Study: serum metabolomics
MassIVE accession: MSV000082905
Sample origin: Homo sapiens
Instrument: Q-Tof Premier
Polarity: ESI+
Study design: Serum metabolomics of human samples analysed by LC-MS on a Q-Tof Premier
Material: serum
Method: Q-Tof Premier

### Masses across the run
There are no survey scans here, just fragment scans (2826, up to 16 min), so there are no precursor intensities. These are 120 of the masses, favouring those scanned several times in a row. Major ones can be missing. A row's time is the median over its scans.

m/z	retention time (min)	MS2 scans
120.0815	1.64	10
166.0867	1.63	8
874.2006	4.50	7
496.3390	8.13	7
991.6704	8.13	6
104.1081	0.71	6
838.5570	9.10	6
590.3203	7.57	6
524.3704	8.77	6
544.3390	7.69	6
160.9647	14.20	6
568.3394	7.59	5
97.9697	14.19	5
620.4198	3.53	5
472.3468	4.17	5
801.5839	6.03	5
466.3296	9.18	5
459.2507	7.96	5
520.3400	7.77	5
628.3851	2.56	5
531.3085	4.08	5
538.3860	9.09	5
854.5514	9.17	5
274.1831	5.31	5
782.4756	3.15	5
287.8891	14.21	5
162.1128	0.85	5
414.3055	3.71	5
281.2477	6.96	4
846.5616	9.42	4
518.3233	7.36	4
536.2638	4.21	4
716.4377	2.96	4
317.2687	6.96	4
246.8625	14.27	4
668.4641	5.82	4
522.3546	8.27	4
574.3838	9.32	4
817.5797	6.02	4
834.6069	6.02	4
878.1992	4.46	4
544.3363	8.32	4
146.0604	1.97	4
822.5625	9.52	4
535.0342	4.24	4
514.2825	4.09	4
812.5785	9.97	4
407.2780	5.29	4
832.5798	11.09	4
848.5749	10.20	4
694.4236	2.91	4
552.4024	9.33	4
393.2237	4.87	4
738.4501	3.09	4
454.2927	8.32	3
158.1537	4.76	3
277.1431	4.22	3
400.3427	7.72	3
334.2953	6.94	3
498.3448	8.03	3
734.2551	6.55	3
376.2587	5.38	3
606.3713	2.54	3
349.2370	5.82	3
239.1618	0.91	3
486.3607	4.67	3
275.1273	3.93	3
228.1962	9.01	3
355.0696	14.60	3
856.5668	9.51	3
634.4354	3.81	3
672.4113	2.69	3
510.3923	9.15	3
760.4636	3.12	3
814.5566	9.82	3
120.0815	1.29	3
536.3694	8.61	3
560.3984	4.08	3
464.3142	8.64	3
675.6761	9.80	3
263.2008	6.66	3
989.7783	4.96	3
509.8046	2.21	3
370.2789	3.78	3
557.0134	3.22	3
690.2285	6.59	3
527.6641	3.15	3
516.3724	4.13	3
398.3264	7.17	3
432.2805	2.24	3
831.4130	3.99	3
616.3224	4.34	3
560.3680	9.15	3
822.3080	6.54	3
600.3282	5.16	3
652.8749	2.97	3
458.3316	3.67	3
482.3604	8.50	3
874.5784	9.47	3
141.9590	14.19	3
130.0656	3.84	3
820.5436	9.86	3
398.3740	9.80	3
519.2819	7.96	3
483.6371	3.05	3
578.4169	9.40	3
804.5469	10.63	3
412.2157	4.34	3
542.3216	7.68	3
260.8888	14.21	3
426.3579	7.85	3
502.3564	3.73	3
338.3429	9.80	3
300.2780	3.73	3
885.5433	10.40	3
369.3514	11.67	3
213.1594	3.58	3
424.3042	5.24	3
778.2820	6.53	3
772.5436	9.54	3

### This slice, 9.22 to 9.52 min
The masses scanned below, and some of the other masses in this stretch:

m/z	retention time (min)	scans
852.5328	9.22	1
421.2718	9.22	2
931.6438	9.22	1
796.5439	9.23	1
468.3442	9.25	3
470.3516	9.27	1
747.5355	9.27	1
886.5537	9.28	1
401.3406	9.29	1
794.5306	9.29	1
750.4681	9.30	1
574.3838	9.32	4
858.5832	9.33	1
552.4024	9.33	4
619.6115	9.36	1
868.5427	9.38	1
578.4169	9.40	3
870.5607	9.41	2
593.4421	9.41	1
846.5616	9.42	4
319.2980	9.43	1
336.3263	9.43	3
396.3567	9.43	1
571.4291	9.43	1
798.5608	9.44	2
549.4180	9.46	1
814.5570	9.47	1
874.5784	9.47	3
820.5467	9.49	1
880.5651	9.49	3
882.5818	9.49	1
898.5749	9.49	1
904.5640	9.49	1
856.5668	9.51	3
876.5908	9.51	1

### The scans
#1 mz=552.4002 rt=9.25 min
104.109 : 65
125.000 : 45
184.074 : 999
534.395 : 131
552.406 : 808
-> Fragments are those of a lysophosphatidylcholine. Mass fits LPC 20:0, C28H58NO7P, as [M+H]+.
Assigned peaks: 104.109 C5H14NO+ | 125.000 C2H6O4P+ | 184.074 C5H15NO4P+ | 534.395 C28H57NO6P+ (loss of H2O) | 552.406 C28H59NO7P+ precursor

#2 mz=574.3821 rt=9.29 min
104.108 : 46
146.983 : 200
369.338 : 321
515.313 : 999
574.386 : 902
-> Comes out with scan 1, and together they fit one molecule, C28H58NO7P, as [M+H]+ there and [M+Na]+ here. So this ion is probably C28H58NNaO7P+.
Assigned peaks: 104.108 C5H14NO+ | 146.983 C2H5NaO4P+ | 369.338 C23H45O3+ | 515.313 C25H49NaO7P+ (loss of C3H9N) | 574.386 C28H58NNaO7P+ precursor

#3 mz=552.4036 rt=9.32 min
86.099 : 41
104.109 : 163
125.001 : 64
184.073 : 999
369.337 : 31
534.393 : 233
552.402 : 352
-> Fragments are those of a lysophosphatidylcholine. Mass fits LPC 20:0, C28H58NO7P, as [M+H]+.
Assigned peaks: 104.109 C5H14NO+ | 125.001 C2H6O4P+ | 184.073 C5H15NO4P+ | 534.393 C28H57NO6P+ (loss of H2O) | 552.402 C28H59NO7P+ precursor

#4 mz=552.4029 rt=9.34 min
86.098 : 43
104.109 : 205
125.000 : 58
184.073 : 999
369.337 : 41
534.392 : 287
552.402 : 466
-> Lipid: LPC 20:0 (C28H58NO7P, [M+H]+).
Assigned peaks: 104.109 C5H14NO+ | 125.000 C2H6O4P+ | 184.073 C5H15NO4P+ | 369.337 C23H45O3+ | 534.392 C28H57NO6P+ (loss of H2O) | 552.402 C28H59NO7P+ precursor

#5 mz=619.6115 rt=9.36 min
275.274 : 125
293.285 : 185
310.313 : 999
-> Ion formula C40H79N2O2+; adduct and structure open. (p = 0.95).
Assigned peaks: 275.274 C20H35+ | 293.285 C20H37O+ | 310.313 C20H40NO+

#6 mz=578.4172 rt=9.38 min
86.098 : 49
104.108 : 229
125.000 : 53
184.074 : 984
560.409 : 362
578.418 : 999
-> lysophosphatidylcholine; LPC 22:1; C30H60NO7P; [M+H]+.
Assigned peaks: 86.098 C5H12N+ | 104.108 C5H14NO+ | 125.000 C2H6O4P+ | 184.074 C5H15NO4P+ | 560.409 C30H59NO6P+ (loss of H2O) | 578.418 C30H61NO7P+ precursor

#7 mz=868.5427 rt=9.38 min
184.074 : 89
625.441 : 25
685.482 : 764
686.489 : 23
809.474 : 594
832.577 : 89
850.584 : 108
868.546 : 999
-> Probably PC 40:8;O, C48H80NO9P, as [M+Na]+. (p = 0.71).
Assigned peaks: 809.474 C45H71NaO9P+ (loss of C3H9N) | 868.546 C48H80NNaO9P+ precursor

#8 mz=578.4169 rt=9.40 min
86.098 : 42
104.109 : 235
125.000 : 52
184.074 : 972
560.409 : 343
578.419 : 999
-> Level 3: LPC 22:1 | C30H60NO7P | [M+H]+.
Assigned peaks: 86.098 C5H12N+ | 104.109 C5H14NO+ | 125.000 C2H6O4P+ | 184.074 C5H15NO4P+ | 560.409 C30H59NO6P+ (loss of H2O) | 578.419 C30H61NO7P+ precursor

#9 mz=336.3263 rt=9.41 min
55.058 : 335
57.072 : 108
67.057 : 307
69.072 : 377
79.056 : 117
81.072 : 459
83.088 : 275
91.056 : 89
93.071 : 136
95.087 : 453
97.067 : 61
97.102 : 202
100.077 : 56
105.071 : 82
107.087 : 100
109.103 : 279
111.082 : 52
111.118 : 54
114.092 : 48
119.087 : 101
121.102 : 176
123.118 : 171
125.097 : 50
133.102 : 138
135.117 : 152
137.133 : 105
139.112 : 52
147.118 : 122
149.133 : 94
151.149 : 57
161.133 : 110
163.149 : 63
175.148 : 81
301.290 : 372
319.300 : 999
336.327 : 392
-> Ion formula C22H42NO+; adduct and structure open. (p = 1.00).
Assigned peaks: 79.056 C6H7+ | 91.056 C7H7+ | 93.071 C7H9+ | 95.087 C7H11+ | 97.067 C6H9O+ | 97.102 C7H13+ | 100.077 C5H10NO+ | 105.071 C8H9+ | 107.087 C8H11+ | 109.103 C8H13+ | 111.082 C7H11O+ | 111.118 C8H15+ | 114.092 C6H12NO+ | 119.087 C9H11+ | 121.102 C9H13+ | 123.118 C9H15+ | 125.097 C8H13O+ | 133.102 C10H13+ | 135.117 C10H15+ | 137.133 C10H17+ | 139.112 C9H15O+ | 147.118 C11H15+ | 149.133 C11H17+ | 151.149 C11H19+ | 161.133 C12H17+ | 163.149 C12H19+ | 175.148 C13H19+ | 301.290 C22H37+ (loss of H2O + NH3) | 319.300 C22H39O+ (loss of NH3) | 336.327 C22H42NO+ precursor

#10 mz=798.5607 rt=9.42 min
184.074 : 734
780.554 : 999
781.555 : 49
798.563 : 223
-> Likely formula C44H80NO9P ([M+H]+, ion C44H81NO9P+). (p = 0.87). Likely class: Glycerophospholipids.
Assigned peaks: 184.074 C5H15NO4P+ | 780.554 C44H79NO8P+ (loss of H2O) | 798.563 C44H81NO9P+ precursor

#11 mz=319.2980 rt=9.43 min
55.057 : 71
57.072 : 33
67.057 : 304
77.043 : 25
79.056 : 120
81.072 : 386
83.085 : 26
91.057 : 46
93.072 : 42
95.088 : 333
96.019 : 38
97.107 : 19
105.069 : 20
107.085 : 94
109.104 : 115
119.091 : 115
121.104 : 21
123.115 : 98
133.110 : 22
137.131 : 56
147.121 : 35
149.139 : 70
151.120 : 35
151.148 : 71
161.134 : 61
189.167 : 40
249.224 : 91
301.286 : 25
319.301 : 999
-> Ion formula C22H39O+; adduct and structure open. This ion alone may not settle the call. Much of the strong signal is not assigned to this ion.

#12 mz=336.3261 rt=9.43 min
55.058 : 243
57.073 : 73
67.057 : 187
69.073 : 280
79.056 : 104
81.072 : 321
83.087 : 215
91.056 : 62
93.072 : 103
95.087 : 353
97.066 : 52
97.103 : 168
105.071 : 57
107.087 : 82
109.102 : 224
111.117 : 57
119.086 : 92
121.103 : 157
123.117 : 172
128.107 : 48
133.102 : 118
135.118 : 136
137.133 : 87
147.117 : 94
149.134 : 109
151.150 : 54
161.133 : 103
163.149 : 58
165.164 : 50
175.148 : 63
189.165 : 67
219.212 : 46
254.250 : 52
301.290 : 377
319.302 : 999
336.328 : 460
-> Ion formula C22H42NO+; adduct and structure open. (p = 1.00).
Assigned peaks: 83.087 C6H11+ | 91.056 C7H7+ | 93.072 C7H9+ | 97.066 C6H9O+ | 105.071 C8H9+ | 107.087 C8H11+ | 109.102 C8H13+ | 111.117 C8H15+ | 119.086 C9H11+ | 121.103 C9H13+ | 123.117 C9H15+ | 128.107 C7H14NO+ | 133.102 C10H13+ | 135.118 C10H15+ | 137.133 C10H17+ | 147.117 C11H15+ | 149.134 C11H17+ | 151.150 C11H19+ | 161.133 C12H17+ | 163.149 C12H19+ | 165.164 C12H21+ | 175.148 C13H19+ | 219.212 C16H27+ | 254.250 C16H32NO+ (loss of C6H10) | 301.290 C22H37+ (loss of H2O + NH3) | 319.302 C22H39O+ (loss of NH3) | 336.328 C22H42NO+ precursor

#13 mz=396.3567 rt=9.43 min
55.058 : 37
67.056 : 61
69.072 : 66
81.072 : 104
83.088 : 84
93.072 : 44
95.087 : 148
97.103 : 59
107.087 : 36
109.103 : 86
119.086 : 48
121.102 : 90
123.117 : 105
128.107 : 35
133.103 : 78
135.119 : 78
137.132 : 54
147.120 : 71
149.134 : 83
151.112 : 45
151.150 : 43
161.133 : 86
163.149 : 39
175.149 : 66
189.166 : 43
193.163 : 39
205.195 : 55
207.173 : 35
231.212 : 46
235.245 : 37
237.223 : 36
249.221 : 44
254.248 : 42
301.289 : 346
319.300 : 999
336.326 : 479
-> By mass alone: 149.134 C11H17+, 123.117 C9H15+, 121.102 C9H13+, 97.103 C7H13+, 95.087 C7H11+. Formula candidates: C23H46N3O2+ 0.31. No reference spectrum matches.

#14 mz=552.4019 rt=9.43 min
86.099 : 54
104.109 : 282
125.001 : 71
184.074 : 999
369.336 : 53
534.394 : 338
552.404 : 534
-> [M+H]+ of LPC 20:0, C28H58NO7P (rule-based lipid annotation).
Assigned peaks: 104.109 C5H14NO+ | 125.001 C2H6O4P+ | 184.074 C5H15NO4P+ | 369.336 C23H45O3+ | 534.394 C28H57NO6P+ (loss of H2O) | 552.404 C28H59NO7P+ precursor

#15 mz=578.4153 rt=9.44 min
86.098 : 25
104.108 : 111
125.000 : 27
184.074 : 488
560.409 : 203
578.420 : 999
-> lysophosphatidylcholine; LPC 22:1; C30H60NO7P; [M+H]+.
Assigned peaks: 86.098 C5H12N+ | 104.108 C5H14NO+ | 125.000 C2H6O4P+ | 184.074 C5H15NO4P+ | 560.409 C30H59NO6P+ (loss of H2O) | 578.420 C30H61NO7P+ precursor

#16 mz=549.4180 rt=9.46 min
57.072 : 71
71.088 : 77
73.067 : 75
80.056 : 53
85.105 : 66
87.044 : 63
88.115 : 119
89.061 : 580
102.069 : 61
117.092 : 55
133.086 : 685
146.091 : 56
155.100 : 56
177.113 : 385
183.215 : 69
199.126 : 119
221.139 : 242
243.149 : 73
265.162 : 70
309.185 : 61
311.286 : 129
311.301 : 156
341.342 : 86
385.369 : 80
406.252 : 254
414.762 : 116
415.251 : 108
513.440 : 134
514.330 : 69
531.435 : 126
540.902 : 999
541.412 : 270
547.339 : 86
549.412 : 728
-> By mass alone: 89.061 C4H9O2+, 87.044 C4H7O2+. Formula: undetermined. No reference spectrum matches.

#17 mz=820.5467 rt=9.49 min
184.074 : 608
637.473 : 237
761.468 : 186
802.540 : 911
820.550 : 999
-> Comes out with scan 10, and the two masses fit one molecule, C44H80NO9P, as [M+H]+ there and [M+Na]+ here. Probably PC 36:4;O, C44H80NO9P, as [M+Na]+. (p = 0.84).
Assigned peaks: 802.540 C44H78NNaO8P+ (loss of H2O) | 820.550 C44H80NNaO9P+ precursor

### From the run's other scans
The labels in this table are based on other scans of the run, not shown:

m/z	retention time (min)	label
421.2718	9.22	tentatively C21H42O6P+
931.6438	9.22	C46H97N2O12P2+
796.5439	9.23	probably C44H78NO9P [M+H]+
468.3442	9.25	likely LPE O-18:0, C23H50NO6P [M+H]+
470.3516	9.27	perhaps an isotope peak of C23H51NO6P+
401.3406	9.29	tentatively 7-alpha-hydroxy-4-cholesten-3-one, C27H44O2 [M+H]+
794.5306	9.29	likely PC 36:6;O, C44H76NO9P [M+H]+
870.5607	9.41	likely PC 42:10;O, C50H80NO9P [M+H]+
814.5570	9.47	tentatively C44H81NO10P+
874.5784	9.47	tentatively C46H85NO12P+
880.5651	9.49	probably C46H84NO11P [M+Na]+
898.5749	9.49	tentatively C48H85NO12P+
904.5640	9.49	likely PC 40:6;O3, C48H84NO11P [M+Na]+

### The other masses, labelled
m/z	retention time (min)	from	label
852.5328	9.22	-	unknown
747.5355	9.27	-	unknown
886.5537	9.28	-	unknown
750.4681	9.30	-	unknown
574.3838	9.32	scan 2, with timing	probably [M+Na]+ of the molecule that gives 552.4024 (LPC 20:0)
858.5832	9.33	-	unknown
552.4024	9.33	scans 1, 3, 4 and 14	LPC 20:0, C28H58NO7P [M+H]+
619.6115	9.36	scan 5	C40H79N2O2+
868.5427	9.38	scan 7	likely PC 40:8;O, C48H80NO9P [M+Na]+
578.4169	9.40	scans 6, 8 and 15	LPC 22:1, C30H60NO7P [M+H]+
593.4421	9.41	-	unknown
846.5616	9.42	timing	probably [M+H]+ of the molecule that gives 868.5427 (likely PC 40:8;O)
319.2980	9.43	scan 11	probably C22H39O+ (the spectrum may be mixed)
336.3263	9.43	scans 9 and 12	C22H42NO+
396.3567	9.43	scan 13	unknown
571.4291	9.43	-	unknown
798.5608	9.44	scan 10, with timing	probably [M+H]+ of the molecule that gives 820.5467 (likely PC 36:4;O)
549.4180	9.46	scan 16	unknown
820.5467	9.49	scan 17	likely PC 36:4;O, C44H80NO9P [M+Na]+
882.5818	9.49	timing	probably [M+H]+ of the molecule that gives 904.5640 (likely PC 40:6;O3)
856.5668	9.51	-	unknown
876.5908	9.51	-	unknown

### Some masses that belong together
- At 9.33 min, 2 masses probably come from one molecule, LPC 20:0 (C28H58NO7P): 552.4024 [M+H]+ and 574.3838 [M+Na]+.
- At 9.38 min, 2 masses probably come from one molecule, likely PC 40:8;O (C48H80NO9P): 868.5427 [M+Na]+ and 846.5616 [M+H]+.
- At 9.49 min, 2 masses probably come from one molecule, likely PC 36:4;O (C44H80NO9P): 820.5467 [M+Na]+ and 798.5608 [M+H]+.
- At 9.49 min, 2 masses probably come from one molecule, likely PC 40:6;O3 (C48H84NO11P): 904.5640 [M+Na]+ and 882.5818 [M+H]+.